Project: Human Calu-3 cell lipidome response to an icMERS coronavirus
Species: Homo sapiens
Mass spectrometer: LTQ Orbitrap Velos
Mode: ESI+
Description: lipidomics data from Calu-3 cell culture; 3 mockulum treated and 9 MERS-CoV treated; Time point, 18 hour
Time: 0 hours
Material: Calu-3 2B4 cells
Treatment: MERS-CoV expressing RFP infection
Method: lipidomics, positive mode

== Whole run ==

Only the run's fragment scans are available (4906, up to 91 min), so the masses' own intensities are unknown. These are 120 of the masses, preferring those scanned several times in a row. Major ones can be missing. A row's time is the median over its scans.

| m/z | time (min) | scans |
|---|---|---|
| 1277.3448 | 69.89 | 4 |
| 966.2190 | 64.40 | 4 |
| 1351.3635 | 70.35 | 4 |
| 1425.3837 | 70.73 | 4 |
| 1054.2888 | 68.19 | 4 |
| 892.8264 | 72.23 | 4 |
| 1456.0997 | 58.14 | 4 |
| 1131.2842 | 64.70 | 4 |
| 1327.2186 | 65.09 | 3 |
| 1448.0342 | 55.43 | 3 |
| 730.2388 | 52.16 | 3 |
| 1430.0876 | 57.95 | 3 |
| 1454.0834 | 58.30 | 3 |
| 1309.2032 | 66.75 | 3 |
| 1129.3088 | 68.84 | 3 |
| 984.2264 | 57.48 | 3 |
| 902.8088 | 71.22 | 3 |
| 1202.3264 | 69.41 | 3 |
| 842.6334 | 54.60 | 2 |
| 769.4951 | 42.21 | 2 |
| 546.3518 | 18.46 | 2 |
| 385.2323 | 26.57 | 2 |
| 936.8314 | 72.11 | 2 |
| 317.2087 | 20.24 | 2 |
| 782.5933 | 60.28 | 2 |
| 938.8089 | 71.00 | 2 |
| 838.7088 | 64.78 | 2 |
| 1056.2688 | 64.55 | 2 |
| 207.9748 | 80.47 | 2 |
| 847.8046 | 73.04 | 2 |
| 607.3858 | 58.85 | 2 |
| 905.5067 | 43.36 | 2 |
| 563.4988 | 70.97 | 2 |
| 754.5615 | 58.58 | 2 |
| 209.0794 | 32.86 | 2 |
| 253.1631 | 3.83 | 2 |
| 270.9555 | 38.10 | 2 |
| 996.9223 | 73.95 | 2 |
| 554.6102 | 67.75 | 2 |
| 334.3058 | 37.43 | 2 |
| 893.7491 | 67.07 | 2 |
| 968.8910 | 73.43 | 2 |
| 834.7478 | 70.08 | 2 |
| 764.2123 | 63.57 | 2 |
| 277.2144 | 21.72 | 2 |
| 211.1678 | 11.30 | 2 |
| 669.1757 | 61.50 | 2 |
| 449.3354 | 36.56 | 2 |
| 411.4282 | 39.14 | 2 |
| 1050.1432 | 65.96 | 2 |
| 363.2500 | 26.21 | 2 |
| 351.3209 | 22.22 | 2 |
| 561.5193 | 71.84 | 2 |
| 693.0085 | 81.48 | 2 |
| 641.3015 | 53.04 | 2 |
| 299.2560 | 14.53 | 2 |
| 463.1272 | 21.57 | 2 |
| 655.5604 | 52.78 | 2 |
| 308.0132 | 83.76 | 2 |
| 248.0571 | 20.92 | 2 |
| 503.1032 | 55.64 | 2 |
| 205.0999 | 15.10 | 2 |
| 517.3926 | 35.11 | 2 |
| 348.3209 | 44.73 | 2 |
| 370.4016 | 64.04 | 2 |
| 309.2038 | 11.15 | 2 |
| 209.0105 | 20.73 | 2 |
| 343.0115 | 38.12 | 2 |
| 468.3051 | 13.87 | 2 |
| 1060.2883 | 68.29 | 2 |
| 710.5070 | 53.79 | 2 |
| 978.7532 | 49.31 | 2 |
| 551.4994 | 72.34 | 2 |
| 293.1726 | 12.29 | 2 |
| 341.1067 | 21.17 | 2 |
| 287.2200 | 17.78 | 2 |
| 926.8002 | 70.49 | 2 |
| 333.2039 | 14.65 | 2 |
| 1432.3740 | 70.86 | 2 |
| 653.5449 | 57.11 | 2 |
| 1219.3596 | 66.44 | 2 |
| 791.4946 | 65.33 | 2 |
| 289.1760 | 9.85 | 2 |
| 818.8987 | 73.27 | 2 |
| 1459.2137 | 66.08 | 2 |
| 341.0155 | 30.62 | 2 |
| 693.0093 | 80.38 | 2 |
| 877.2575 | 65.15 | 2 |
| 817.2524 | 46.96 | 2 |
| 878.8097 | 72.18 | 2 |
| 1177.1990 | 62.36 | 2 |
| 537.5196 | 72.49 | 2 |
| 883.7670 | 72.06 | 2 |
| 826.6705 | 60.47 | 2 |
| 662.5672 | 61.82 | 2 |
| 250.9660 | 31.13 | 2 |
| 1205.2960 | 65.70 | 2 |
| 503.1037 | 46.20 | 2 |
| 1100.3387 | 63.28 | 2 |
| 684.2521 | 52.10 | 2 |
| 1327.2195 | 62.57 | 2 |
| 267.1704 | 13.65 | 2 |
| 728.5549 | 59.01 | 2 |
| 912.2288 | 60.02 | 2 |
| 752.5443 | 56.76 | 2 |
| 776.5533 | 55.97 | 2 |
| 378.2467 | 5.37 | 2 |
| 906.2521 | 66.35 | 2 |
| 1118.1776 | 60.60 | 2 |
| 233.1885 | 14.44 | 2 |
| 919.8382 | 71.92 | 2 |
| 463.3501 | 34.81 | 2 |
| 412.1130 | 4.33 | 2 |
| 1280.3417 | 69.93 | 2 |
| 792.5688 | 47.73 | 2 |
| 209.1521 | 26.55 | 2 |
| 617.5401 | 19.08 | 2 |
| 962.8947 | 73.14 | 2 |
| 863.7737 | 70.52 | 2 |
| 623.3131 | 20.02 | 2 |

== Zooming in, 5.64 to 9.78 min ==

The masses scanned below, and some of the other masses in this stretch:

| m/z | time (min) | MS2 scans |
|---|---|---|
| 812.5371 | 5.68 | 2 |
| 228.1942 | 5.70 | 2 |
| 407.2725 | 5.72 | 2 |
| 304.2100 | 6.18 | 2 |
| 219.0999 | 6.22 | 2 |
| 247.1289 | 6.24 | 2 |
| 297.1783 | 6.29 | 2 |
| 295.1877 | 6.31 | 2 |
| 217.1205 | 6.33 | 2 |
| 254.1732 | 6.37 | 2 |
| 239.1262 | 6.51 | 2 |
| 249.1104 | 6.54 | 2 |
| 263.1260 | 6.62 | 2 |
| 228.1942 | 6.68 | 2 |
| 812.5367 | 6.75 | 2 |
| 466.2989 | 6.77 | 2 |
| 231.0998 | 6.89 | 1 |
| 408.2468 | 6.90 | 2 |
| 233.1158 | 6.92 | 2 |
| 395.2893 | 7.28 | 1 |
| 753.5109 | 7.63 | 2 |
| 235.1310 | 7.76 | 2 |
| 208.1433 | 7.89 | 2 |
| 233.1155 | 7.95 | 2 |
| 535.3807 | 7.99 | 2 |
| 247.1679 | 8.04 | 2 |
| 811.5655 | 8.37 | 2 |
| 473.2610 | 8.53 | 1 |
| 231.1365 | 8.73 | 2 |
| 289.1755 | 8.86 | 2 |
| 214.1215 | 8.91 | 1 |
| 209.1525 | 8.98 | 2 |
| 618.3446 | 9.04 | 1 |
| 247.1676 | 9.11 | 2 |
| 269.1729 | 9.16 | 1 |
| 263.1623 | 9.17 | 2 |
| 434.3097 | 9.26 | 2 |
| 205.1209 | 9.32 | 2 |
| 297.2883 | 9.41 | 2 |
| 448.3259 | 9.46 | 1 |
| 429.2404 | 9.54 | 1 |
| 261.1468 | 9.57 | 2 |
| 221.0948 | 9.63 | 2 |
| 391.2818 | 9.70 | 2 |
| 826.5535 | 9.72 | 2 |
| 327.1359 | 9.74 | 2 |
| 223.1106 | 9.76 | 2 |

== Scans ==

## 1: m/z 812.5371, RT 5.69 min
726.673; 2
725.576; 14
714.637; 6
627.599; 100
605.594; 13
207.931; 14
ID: Best ion formula, uncertain: C44H79NO10P+. This ion alone may not settle the call.

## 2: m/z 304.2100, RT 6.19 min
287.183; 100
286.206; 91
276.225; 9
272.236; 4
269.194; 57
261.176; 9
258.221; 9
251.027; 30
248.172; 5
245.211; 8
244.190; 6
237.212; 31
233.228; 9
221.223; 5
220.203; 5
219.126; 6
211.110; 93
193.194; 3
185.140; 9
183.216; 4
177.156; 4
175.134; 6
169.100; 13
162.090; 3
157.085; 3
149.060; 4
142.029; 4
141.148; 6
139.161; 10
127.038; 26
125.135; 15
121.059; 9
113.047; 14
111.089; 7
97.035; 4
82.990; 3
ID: Unknown.

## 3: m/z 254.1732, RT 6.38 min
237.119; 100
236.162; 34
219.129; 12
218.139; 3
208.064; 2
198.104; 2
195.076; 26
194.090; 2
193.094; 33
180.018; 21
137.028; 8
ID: The ion is C14H24NO3+. This scan alone may not settle the call. Much of the strong signal is not assigned to this ion.

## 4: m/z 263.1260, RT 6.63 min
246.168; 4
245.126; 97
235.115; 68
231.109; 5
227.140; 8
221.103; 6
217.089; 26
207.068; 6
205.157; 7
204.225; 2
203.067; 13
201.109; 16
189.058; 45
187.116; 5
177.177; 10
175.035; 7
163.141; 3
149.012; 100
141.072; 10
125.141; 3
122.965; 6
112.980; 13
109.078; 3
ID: The ion is C15H19O4+. This scan alone may not settle the call. Much of the strong signal is not assigned to this ion.

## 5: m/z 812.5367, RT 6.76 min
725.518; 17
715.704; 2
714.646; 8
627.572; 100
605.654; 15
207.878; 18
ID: Best ion formula, uncertain: C44H79NO10P+. This scan alone may not settle the call.

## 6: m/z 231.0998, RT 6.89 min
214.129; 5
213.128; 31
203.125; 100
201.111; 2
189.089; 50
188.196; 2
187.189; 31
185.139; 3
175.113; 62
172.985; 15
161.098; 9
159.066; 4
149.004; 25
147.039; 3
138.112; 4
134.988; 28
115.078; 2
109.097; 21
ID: The ion is C14H15O3+. This scan alone may not settle the call. Much of the strong signal is not assigned to this ion.

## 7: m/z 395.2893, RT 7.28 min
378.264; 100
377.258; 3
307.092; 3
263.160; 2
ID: Best ion formula, uncertain: C23H35N6+. This scan alone may not settle the call. Confidence 0.75.

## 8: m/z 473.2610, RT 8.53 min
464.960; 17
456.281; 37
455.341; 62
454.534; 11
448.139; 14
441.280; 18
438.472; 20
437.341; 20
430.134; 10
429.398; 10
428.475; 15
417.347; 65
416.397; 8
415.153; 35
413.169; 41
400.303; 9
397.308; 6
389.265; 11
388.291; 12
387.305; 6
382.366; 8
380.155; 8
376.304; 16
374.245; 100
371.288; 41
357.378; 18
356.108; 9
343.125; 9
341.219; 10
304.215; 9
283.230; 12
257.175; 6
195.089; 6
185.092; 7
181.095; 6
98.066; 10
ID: Fragments: 257.175 C14H25O4+, 185.092 C8H13N2O3+. Best ion formula, uncertain: C26H37N2O6+. Much of the strong signal is not assigned to this ion.

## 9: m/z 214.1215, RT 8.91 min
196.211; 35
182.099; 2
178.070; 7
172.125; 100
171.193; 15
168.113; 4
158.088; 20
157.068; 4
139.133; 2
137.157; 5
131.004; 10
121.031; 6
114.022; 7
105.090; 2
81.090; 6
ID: The ion is C14H16NO+. This scan alone may not settle the call.

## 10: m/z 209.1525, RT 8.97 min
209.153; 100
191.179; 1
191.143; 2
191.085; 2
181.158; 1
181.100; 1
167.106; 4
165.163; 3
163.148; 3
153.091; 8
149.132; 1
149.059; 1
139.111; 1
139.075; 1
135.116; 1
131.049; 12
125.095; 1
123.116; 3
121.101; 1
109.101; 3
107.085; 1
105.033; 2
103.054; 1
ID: Likely formula C13H20O2 ([M+H]+, ion C13H21O2+). Confidence 0.85.

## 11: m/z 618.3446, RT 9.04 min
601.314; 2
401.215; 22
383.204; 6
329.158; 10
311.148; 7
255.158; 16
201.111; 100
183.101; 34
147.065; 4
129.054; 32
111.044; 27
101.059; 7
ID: Tentatively (AA-BD)3 cyclic, O=C1CCCCC(=O)OCCCCOC(=O)CCCCC(=O)OCCCCOC(=O)CCCCC(=O)OCCCCO1 (C30H48O12, [M+NH4]+). Confidence 0.67.
Candidates for C30H48O12 [M+NH4]+, with the chance of each: (AA-BD)3 cyclic, O=C1CCCCC(=O)OCCCCOC(=O)CCCCC(=O)OCCCCOC(=O)CCCCC(=O)OCCCCO1 67% | something else 33%

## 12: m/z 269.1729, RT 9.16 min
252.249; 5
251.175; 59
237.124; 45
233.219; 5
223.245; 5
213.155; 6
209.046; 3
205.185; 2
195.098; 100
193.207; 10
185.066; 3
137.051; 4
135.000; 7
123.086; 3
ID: The ion is C15H25O4+. This scan alone may not settle the call. Much of the strong signal is not assigned to this ion.

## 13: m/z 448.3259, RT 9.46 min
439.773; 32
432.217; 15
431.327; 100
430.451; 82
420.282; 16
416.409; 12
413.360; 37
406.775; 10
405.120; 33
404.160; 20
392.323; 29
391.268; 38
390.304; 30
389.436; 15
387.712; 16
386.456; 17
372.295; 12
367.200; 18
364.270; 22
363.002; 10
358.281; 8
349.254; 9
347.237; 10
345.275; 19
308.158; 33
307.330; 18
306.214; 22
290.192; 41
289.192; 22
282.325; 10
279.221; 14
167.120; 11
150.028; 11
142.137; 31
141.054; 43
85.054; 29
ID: Fragments with one fitting formula: 141.054 C7H9O3+.

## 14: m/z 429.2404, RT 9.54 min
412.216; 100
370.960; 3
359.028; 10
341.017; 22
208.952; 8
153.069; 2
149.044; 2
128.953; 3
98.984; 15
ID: Formula candidates: C17H37N2O10+, score 0.63. If right, neutral C17H33NO10, [M+NH4]+. Mass differences fit NH3 to 412.216.

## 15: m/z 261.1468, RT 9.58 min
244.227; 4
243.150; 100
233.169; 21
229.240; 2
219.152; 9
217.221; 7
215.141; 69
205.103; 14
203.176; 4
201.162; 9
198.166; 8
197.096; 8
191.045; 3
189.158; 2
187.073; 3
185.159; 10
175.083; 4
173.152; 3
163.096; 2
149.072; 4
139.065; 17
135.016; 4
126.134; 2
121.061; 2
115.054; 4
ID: The ion is C16H21O3+. This scan alone may not settle the call. Much of the strong signal is not assigned to this ion.

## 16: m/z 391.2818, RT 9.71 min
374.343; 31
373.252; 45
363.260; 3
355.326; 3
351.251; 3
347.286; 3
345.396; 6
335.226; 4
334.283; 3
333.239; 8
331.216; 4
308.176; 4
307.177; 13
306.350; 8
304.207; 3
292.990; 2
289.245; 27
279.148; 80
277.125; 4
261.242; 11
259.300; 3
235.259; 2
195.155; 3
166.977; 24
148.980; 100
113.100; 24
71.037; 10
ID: Best ion formula, uncertain: C24H39O4+. Much of the strong signal is not assigned to this ion.

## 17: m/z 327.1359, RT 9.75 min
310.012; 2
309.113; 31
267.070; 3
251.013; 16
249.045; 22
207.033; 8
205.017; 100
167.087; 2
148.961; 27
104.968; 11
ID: Best ion formula, uncertain: C23H19O2+. This scan alone may not settle the call. Much of the strong signal is not assigned to this ion.

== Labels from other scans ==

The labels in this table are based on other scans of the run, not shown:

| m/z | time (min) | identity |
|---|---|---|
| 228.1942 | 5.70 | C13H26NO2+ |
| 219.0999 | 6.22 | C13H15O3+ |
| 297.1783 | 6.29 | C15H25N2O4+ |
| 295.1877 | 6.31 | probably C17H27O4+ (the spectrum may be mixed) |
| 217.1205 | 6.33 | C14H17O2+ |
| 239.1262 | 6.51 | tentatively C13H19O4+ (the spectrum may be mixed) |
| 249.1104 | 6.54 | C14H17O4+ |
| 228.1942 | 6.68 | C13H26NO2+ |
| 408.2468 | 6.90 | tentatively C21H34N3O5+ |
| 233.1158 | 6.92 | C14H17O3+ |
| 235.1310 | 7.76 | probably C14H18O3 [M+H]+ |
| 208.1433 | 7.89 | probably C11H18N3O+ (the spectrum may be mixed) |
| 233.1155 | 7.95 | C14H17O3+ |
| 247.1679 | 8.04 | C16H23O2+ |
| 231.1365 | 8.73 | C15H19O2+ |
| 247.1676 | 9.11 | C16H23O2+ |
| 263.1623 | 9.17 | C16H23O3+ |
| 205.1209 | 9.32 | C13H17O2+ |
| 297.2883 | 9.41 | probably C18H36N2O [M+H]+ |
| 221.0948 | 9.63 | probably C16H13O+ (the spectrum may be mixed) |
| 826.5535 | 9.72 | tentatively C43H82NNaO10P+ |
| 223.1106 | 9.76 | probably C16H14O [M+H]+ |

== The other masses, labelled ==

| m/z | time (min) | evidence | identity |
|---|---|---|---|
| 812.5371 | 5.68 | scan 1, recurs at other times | tentatively C44H79NO10P+ (perhaps background, or a peak's tail) |
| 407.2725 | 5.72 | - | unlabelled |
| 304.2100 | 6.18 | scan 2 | unlabelled |
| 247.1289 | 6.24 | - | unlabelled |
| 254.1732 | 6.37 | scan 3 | probably C14H24NO3+ (the spectrum may be mixed) |
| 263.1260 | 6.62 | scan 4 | probably C15H19O4+ (the spectrum may be mixed) |
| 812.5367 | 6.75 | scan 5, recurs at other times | tentatively C44H79NO10P+ (perhaps background, or a peak's tail) |
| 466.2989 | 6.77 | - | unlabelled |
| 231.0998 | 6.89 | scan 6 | probably C14H15O3+ (the spectrum may be mixed) |
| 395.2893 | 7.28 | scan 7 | tentatively C23H35N6+ |
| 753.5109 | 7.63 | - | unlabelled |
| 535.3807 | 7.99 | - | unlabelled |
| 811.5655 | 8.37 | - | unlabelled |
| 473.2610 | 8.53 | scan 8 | tentatively C26H37N2O6+ (the spectrum may be mixed) |
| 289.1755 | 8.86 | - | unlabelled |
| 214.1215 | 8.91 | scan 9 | probably C14H16NO+ |
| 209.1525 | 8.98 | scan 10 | probably C13H20O2 [M+H]+ |
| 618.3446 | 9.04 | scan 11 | tentatively (AA-BD)3 cyclic, C30H48O12 [M+NH4]+, usually a lab contaminant |
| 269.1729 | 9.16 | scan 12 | probably C15H25O4+ (the spectrum may be mixed) |
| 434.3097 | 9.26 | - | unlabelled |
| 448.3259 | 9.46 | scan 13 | unlabelled |
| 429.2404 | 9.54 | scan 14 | unlabelled |
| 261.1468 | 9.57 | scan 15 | probably C16H21O3+ (the spectrum may be mixed) |
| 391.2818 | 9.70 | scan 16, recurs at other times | tentatively C24H39O4+ (the spectrum may be mixed) (perhaps background, or a peak's tail) |
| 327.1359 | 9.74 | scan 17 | tentatively C23H19O2+ (the spectrum may be mixed) |